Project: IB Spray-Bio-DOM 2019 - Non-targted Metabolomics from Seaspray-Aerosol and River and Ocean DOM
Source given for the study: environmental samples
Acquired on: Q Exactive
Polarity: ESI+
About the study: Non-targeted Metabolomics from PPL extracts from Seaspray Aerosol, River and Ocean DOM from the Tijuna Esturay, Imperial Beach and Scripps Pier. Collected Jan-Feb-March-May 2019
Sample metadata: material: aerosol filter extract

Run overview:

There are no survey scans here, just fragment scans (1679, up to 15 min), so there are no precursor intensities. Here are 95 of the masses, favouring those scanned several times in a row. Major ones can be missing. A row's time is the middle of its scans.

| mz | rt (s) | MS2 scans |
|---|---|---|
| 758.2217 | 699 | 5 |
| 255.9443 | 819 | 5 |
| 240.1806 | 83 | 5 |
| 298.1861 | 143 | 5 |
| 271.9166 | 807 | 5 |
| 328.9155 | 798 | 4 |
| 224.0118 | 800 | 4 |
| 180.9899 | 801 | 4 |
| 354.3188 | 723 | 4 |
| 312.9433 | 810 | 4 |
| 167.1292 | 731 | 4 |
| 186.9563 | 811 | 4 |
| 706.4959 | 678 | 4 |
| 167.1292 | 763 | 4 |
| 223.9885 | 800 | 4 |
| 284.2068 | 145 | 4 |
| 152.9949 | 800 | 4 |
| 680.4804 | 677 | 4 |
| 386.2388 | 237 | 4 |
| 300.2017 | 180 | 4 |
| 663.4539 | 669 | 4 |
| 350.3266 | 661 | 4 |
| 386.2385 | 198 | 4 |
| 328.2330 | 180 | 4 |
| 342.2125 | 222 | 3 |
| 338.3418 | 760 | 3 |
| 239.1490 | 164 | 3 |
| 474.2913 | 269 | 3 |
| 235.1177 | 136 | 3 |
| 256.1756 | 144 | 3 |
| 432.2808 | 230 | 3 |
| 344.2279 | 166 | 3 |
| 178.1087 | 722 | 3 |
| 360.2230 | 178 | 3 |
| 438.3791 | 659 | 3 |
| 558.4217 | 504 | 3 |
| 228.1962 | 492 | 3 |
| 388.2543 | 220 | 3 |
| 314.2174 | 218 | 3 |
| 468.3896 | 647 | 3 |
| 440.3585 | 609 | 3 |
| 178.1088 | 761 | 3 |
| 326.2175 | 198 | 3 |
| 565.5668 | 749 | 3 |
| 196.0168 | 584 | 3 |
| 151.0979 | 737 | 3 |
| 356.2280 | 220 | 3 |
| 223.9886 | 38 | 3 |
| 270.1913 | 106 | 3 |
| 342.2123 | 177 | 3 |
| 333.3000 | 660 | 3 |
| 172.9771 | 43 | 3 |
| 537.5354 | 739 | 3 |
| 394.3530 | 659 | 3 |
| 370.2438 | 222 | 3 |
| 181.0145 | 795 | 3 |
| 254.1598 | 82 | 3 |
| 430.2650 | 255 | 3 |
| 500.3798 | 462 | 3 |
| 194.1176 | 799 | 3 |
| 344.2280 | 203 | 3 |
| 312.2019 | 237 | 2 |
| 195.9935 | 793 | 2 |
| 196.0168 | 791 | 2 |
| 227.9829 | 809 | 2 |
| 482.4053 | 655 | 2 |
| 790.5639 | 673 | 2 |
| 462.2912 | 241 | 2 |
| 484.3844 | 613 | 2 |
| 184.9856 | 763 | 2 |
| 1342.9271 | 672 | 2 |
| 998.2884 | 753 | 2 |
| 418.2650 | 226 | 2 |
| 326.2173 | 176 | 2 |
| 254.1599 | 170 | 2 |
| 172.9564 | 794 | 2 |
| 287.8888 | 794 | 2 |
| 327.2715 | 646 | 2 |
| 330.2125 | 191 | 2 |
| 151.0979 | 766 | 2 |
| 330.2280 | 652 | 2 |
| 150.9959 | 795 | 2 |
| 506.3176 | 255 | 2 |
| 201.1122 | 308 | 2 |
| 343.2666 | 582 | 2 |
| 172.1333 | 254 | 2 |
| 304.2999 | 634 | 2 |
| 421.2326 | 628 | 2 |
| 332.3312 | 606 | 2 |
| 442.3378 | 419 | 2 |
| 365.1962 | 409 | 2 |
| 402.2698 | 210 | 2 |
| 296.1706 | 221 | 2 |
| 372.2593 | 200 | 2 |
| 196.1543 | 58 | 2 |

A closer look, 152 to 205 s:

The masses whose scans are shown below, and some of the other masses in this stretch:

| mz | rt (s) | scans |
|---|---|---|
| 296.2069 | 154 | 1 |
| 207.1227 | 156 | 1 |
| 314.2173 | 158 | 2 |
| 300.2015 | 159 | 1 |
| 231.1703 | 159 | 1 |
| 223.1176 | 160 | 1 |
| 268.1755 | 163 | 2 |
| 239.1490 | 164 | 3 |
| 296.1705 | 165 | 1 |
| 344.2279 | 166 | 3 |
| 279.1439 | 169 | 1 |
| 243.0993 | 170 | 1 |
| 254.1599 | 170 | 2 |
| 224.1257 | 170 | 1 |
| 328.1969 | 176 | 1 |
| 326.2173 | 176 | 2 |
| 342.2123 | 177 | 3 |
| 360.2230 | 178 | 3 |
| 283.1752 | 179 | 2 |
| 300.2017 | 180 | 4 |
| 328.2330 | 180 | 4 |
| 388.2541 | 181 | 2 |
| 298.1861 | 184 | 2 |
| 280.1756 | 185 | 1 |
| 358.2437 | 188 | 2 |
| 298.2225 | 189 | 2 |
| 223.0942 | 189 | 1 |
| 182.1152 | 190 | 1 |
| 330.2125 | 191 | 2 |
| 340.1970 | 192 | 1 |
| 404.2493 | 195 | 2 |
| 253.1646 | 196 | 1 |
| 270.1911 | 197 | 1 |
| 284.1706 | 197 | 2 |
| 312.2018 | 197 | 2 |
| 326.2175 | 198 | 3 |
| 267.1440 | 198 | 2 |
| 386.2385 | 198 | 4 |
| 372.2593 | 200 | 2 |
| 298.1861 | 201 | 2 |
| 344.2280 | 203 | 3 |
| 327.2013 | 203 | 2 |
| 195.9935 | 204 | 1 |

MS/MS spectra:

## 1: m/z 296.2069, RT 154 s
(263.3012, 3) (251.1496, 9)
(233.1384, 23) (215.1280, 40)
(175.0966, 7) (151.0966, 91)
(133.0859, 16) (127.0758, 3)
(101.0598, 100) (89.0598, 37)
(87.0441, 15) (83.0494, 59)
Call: Ion C13H30NO6+, likely [M+NH4]+ of C13H26O6; structure open. Estimated probability 0.97.
Fragment ions:
  m/z 251.1496 C11H23O6+
  m/z 233.1384 C11H21O5+
  m/z 215.1280 C11H19O4+
  m/z 151.0966 C6H15O4+
  m/z 133.0859 C6H13O3+
  m/z 101.0598 C5H9O2+
  m/z 89.0598 C4H9O2+
  m/z 87.0441 C4H7O2+
  m/z 83.0494 C5H7O+

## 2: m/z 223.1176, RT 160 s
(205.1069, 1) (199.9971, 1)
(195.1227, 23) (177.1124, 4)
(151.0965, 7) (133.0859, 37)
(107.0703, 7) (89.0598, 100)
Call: The ion is C9H19O6+. Estimated probability 1.00.
Fragment ions:
  m/z 195.1227 C8H19O5+
  m/z 177.1124 C8H17O4+
  m/z 151.0965 C6H15O4+
  m/z 133.0859 C6H13O3+
  m/z 107.0703 C4H11O3+
  m/z 89.0598 C4H9O2+

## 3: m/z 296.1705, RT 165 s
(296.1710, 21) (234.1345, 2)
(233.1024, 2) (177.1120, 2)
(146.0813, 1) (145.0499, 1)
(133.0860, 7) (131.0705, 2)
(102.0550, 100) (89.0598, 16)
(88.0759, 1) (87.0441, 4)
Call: The ion is C12H26NO7+. Estimated probability 1.00. Likely class: Carboxylic acids and derivatives.
Fragment ions:
  m/z 296.1710 precursor
  m/z 133.0860 C6H13O3+
  m/z 102.0550 C4H8NO2+
  m/z 89.0598 C4H9O2+

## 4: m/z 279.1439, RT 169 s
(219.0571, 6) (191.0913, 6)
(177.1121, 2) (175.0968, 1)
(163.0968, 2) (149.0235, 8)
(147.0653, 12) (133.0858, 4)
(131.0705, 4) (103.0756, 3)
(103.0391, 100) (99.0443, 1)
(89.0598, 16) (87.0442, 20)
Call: The ion is C12H23O7+. Estimated probability 0.99.
Fragment ions:
  m/z 191.0913 C8H15O5+
  m/z 149.0235 C8H5O3+
  m/z 147.0653 C6H11O4+
  m/z 133.0858 C6H13O3+
  m/z 131.0705 C6H11O3+
  m/z 103.0391 C4H7O3+
  m/z 89.0598 C4H9O2+
  m/z 87.0442 C4H7O2+

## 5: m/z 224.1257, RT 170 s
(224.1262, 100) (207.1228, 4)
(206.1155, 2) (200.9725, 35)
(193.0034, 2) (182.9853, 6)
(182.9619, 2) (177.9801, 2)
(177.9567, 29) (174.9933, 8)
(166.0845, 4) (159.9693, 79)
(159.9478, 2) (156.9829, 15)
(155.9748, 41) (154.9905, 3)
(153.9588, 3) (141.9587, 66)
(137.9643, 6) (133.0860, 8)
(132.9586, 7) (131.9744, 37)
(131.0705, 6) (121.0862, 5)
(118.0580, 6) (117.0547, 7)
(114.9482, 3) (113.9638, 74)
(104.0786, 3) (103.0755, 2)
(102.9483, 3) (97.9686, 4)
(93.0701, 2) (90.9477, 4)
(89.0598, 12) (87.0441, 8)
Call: Reads as inorganic or metal-containing ion. Estimated probability 0.80.

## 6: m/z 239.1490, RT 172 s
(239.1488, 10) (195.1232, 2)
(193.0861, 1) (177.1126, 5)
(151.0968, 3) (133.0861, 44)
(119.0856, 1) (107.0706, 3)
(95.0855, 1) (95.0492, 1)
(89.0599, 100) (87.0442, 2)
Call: The ion is C10H23O6+. Estimated probability 1.00. Likely class: Organooxygen compounds.
Fragment ions:
  m/z 239.1488 precursor
  m/z 177.1126 C8H17O4+
  m/z 133.0861 C6H13O3+
  m/z 89.0599 C4H9O2+

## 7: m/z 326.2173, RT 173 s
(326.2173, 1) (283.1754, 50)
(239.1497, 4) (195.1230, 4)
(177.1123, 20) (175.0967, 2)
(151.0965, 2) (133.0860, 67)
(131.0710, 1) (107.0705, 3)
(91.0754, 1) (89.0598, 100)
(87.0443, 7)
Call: Ion C14H32NO7+, likely [M+NH4]+ of C14H28O7; structure open. Estimated probability 0.90.
Chance of each structure:
  21-Crown-7, C1COCCOCCOCCOCCOCCOCCO1 as [M+NH4]+ 0.30
  C=COCCOCCOCCOCCOCCOCCO as [M+NH4]+ 0.12
  2-methyl-1,3,6,9,12,15,18-heptaoxacycloicosane, CC1OCCOCCOCCOCCOCCOCCO1 as [M+NH4]+ 0.07
  NCCOCCOCCOCCOCCOCCOCCO as [M+H]+ 0.03
  other 0.48
Fragment ions:
  m/z 326.2173 precursor
  m/z 283.1754 C12H27O7+
  m/z 195.1230 C8H19O5+
  m/z 177.1123 C8H17O4+
  m/z 133.0860 C6H13O3+
  m/z 89.0598 C4H9O2+
  m/z 87.0443 C4H7O2+

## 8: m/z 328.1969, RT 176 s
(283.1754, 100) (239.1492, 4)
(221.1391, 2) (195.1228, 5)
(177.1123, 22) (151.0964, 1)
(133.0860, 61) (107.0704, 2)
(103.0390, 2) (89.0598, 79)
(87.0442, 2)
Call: Tentatively O=COCCOCCOCCOCCOCCOCCO or a related isomer (C13H26O8, [M+NH4]+). Estimated probability 0.52. Likely class: Carboxylic acids and derivatives.
Chance of each structure for C13H26O8 [M+NH4]+:
  O=COCCOCCOCCOCCOCCOCCO 0.42
  other 0.58
Fragment ions:
  m/z 283.1754 C12H27O7+
  m/z 239.1492 C10H23O6+
  m/z 195.1228 C8H19O5+
  m/z 177.1123 C8H17O4+
  m/z 133.0860 C6H13O3+
  m/z 89.0598 C4H9O2+

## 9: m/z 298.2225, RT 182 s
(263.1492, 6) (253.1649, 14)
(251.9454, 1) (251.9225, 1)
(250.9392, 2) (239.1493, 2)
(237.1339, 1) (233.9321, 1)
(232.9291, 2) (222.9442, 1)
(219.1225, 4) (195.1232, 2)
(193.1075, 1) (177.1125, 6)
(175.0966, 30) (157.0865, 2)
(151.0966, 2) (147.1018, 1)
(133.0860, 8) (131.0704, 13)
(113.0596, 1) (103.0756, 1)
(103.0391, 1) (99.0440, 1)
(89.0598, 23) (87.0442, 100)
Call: Ion C13H32NO6+, likely [M+NH4]+ of C13H28O6; structure open. Estimated probability 0.93.
Fragment ions:
  m/z 253.1649 C11H25O6+
  m/z 133.0860 C6H13O3+
  m/z 131.0704 C6H11O3+
  m/z 89.0598 C4H9O2+
  m/z 87.0442 C4H7O2+

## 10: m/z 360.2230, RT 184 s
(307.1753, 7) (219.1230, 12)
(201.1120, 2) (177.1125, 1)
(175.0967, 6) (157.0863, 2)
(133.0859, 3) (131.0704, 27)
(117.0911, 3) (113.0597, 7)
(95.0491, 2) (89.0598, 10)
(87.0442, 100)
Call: The ion is C14H34NO9+. Another ion of the same compound would help confirm this. Estimated probability 0.94.
Fragment ions:
  m/z 307.1753 C14H27O7+
  m/z 175.0967 C8H15O4+
  m/z 131.0704 C6H11O3+
  m/z 113.0597 C6H9O2+
  m/z 89.0598 C4H9O2+
  m/z 87.0442 C4H7O2+

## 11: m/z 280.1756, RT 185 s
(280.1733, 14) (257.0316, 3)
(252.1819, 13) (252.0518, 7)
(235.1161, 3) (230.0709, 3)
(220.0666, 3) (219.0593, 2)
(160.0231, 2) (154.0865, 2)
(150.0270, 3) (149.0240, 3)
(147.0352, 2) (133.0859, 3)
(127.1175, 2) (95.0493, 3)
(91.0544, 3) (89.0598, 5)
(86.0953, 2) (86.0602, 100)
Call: Ion C12H26NO6+, likely [M+H]+ of C12H25NO6; structure open. Estimated probability 0.72.
Fragment ions:
  m/z 280.1733 precursor
  m/z 89.0598 C4H9O2+
  m/z 86.0602 C4H8NO+

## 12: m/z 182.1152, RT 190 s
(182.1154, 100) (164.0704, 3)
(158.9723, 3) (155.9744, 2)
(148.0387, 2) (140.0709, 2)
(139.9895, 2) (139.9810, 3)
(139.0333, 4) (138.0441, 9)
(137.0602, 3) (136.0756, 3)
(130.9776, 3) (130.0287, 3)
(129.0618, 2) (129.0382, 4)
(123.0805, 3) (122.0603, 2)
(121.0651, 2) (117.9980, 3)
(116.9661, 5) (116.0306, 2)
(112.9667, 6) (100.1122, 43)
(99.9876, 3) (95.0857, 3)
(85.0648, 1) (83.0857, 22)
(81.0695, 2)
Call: [M+Na]+ of C8H17NO2; best candidate, uncertain: 3-hydroxypropionyl amylamine, CCCCCNC(=O)CCO. Estimated probability 0.52.
Chance of each structure for C8H17NO2 [M+Na]+:
  3-hydroxypropionyl amylamine, CCCCCNC(=O)CCO 0.52
  other 0.48
Fragment ions:
  m/z 182.1154 precursor
  m/z 123.0805 C8H11O+
  m/z 100.1122 C6H14N+
  m/z 95.0857 C7H11+
  m/z 83.0857 C6H11+

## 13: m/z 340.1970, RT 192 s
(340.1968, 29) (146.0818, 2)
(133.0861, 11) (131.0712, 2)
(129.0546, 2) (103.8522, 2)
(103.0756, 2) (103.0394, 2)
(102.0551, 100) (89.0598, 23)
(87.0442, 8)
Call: Ion C14H30NO8+, likely [M+H]+ of C14H29NO8; structure open. Estimated probability 0.99. Likely class: Carboxylic acids and derivatives.
Fragment ions:
  m/z 340.1968 precursor
  m/z 133.0861 C6H13O3+
  m/z 102.0551 C4H8NO2+
  m/z 89.0598 C4H9O2+
  m/z 87.0442 C4H7O2+

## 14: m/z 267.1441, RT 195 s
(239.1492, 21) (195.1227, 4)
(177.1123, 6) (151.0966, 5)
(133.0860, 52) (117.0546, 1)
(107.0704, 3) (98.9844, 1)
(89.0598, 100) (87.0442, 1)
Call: Ion C11H23O7+, likely [M+H]+ of C11H22O7; structure open. Estimated probability 0.96.
Chance of each structure for C11H22O7 [M+H]+:
  O=COCCOCCOCCOCCOCCO (in silico) 0.20
  other 0.80
Fragment ions:
  m/z 239.1492 C10H23O6+
  m/z 177.1123 C8H17O4+
  m/z 151.0966 C6H15O4+
  m/z 133.0860 C6H13O3+
  m/z 89.0598 C4H9O2+

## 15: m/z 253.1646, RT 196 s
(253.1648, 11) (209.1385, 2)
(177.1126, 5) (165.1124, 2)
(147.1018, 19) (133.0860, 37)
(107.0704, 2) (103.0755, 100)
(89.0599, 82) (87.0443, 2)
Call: The ion is C11H25O6+. Estimated probability 1.00. Likely class: Organooxygen compounds.
Fragment ions:
  m/z 253.1648 precursor
  m/z 177.1126 C8H17O4+
  m/z 147.1018 C7H15O3+
  m/z 133.0860 C6H13O3+
  m/z 103.0755 C5H11O2+
  m/z 89.0599 C4H9O2+

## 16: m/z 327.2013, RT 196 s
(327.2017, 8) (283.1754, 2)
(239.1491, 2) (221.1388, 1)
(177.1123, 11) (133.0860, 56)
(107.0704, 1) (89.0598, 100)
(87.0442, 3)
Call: The ion is C14H31O8+. Estimated probability 1.00. Likely class: Organooxygen compounds.
Fragment ions:
  m/z 327.2017 precursor
  m/z 177.1123 C8H17O4+
  m/z 133.0860 C6H13O3+
  m/z 89.0598 C4H9O2+

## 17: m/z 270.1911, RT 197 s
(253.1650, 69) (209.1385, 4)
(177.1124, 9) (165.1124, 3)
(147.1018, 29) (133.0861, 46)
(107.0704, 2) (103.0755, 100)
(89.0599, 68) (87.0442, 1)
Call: [M+NH4]+ of C11H24O6: 2,5,8,11,14-Pentaoxahexadecan-16-ol, COCCOCCOCCOCCOCCO. Estimated probability 0.95. Likely class: Organooxygen compounds.
Chance of each structure for C11H24O6 [M+NH4]+:
  2,5,8,11,14-Pentaoxahexadecan-16-ol, COCCOCCOCCOCCOCCO 0.95
  other 0.05
Fragment ions:
  m/z 253.1650 C11H25O6+
  m/z 177.1124 C8H17O4+
  m/z 147.1018 C7H15O3+ from *CCOCCOCCOC
  m/z 133.0861 C6H13O3+
  m/z 103.0755 C5H11O2+ from *CCOCCOC
  m/z 89.0599 C4H9O2+

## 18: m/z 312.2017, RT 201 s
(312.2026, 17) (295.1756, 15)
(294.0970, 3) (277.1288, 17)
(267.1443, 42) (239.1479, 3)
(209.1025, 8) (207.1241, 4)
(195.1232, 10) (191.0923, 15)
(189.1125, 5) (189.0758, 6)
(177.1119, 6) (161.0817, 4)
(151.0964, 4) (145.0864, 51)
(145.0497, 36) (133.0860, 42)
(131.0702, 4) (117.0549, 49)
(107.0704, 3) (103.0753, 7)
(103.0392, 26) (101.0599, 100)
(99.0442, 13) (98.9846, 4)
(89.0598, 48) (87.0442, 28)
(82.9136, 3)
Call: Ion C13H30NO7+, likely [M+NH4]+ of C13H26O7; structure open. Estimated probability 0.96.
Chance of each structure for C13H26O7 [M+NH4]+:
  CCOC(=O)CCOCCOCCOCCOCCO 0.41
  1,4,7,10,13,16-hexaoxacyclooctadec-2-ylmethanol, OCC1COCCOCCOCCOCCOCCO1 0.05
  O=CCCOCCOCCOCCOCCOCCO (in silico) 0.03
  other 0.51
Fragment ions:
  m/z 312.2026 precursor
  m/z 295.1756 C13H27O7+
  m/z 267.1443 C11H23O7+
  m/z 209.1025 C8H17O6+
  m/z 195.1232 C8H19O5+
  m/z 177.1119 C8H17O4+
  m/z 145.0864 C7H13O3+
  m/z 145.0497 C6H9O4+
  m/z 133.0860 C6H13O3+
  m/z 131.0702 C6H11O3+
  m/z 117.0549 C5H9O3+
  m/z 103.0753 C5H11O2+
  m/z 103.0392 C4H7O3+
  m/z 101.0599 C5H9O2+
  m/z 99.0442 C5H7O2+
  m/z 89.0598 C4H9O2+
  m/z 87.0442 C4H7O2+

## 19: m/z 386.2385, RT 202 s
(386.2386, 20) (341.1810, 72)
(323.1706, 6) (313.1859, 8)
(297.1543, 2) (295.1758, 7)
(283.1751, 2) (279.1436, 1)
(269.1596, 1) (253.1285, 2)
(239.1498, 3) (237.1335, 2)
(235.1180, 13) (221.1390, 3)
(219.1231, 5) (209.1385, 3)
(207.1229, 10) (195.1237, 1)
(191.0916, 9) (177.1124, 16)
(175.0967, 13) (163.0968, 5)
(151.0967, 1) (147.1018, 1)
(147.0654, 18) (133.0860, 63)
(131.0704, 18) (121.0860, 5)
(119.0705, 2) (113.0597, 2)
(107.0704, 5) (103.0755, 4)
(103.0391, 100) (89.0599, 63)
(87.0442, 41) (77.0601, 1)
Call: Ion C16H36NO9+, likely [M+NH4]+ of C16H32O9; structure open. Estimated probability 0.97.
Chance of each structure for C16H32O9 [M+NH4]+:
  CCOC(=O)COCCOCCOCCOCCOCCOCCO 0.14
  other 0.86
Fragment ions:
  m/z 386.2386 precursor
  m/z 341.1810 C14H29O9+
  m/z 323.1706 C14H27O8+
  m/z 313.1859 C13H29O8+
  m/z 295.1758 C13H27O7+
  m/z 207.1229 C9H19O5+
  m/z 191.0916 C8H15O5+
  m/z 177.1124 C8H17O4+
  m/z 175.0967 C8H15O4+
  m/z 163.0968 C7H15O4+
  m/z 147.0654 C6H11O4+
  m/z 133.0860 C6H13O3+
  m/z 131.0704 C6H11O3+
  m/z 121.0860 C5H13O3+
  m/z 107.0704 C4H11O3+
  m/z 103.0391 C4H7O3+
  m/z 89.0599 C4H9O2+
  m/z 87.0442 C4H7O2+

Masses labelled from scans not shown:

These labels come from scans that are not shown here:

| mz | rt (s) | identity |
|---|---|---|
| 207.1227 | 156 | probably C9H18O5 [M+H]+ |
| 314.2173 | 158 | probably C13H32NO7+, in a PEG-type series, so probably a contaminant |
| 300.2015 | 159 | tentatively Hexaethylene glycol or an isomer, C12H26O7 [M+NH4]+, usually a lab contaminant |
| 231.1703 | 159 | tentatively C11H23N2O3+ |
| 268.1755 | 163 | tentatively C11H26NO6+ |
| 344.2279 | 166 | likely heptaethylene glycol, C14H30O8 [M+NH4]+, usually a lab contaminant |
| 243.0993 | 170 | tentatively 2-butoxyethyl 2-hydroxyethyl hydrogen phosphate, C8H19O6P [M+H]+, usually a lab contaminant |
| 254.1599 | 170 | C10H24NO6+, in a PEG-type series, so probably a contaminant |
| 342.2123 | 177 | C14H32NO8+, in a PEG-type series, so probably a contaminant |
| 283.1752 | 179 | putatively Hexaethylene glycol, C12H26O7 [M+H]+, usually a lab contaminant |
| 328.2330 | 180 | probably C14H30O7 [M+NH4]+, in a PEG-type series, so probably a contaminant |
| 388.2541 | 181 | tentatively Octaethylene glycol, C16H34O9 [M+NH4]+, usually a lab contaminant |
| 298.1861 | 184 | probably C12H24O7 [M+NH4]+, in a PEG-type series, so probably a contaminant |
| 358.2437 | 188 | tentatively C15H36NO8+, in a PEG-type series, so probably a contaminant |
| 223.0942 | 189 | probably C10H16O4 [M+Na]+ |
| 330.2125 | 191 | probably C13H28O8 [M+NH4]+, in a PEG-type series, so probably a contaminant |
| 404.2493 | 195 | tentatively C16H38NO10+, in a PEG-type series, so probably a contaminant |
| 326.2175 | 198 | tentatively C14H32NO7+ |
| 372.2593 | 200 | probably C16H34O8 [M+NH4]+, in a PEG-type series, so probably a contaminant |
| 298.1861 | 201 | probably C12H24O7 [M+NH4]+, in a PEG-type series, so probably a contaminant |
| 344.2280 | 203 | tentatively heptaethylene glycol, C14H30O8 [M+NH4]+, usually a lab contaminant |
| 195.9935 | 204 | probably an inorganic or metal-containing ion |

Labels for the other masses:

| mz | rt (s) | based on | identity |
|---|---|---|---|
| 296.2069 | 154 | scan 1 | probably C13H26O6 [M+NH4]+ |
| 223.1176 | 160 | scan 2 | C9H19O6+ |
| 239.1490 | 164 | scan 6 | C10H23O6+, in a PEG-type series, so probably a contaminant |
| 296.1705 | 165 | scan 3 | C12H26NO7+ |
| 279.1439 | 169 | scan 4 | C12H23O7+ |
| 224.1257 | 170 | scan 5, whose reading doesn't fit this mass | unassigned |
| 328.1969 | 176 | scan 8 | tentatively O=COCCOCCOCCOCCOCCOCCO or an isomer, C13H26O8 [M+NH4]+, usually a lab contaminant |
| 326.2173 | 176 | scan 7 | probably C14H28O7 [M+NH4]+ |
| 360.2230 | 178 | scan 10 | probably C14H34NO9+, in a PEG-type series, so probably a contaminant |
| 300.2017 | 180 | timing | probably [M+NH4]+ of the molecule that gives 283.1752 (putatively Hexaethylene glycol), usually a lab contaminant |
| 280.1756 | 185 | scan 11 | probably C12H25NO6 [M+H]+ |
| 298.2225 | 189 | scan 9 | probably C13H28O6 [M+NH4]+ |
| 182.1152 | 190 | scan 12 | tentatively 3-hydroxypropionyl amylamine, C8H17NO2 [M+Na]+ |
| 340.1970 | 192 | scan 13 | probably C14H29NO8 [M+H]+ |
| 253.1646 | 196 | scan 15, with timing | probably [M+H]+ of the molecule that gives 270.1911 (2,5,8,11,14-Pentaoxahexadecan-16-ol), usually a lab contaminant |
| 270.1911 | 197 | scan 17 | 2,5,8,11,14-Pentaoxahexadecan-16-ol, C11H24O6 [M+NH4]+, usually a lab contaminant |
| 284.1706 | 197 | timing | probably [M+NH4]+ of the molecule that gives 267.1440 (C11H22O7) |
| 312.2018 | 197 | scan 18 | probably C13H26O7 [M+NH4]+, in a PEG-type series, so probably a contaminant |
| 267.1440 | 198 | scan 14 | probably C11H22O7 [M+H]+ |
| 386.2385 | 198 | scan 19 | probably C16H32O9 [M+NH4]+, in a PEG-type series, so probably a contaminant |
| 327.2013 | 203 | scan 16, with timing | probably [M+H]+ of the molecule that gives 344.2280 (tentatively heptaethylene glycol), usually a lab contaminant |

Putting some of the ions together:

- At 179 s, 2 masses probably come from one molecule, putatively Hexaethylene glycol (C12H26O7), usually a lab contaminant: 283.1752 [M+H]+ and 300.2017 [M+NH4]+.
- At 197 s, 2 masses probably come from one molecule, 2,5,8,11,14-Pentaoxahexadecan-16-ol (C11H24O6), usually a lab contaminant: 270.1911 [M+NH4]+ and 253.1646 [M+H]+.
- At 198 s, 2 masses probably come from one molecule, C11H22O7: 267.1440 [M+H]+ and 284.1706 [M+NH4]+.
- At 203 s, 2 masses probably come from one molecule, tentatively heptaethylene glycol (C14H30O8), usually a lab contaminant: 344.2280 [M+NH4]+ and 327.2013 [M+H]+.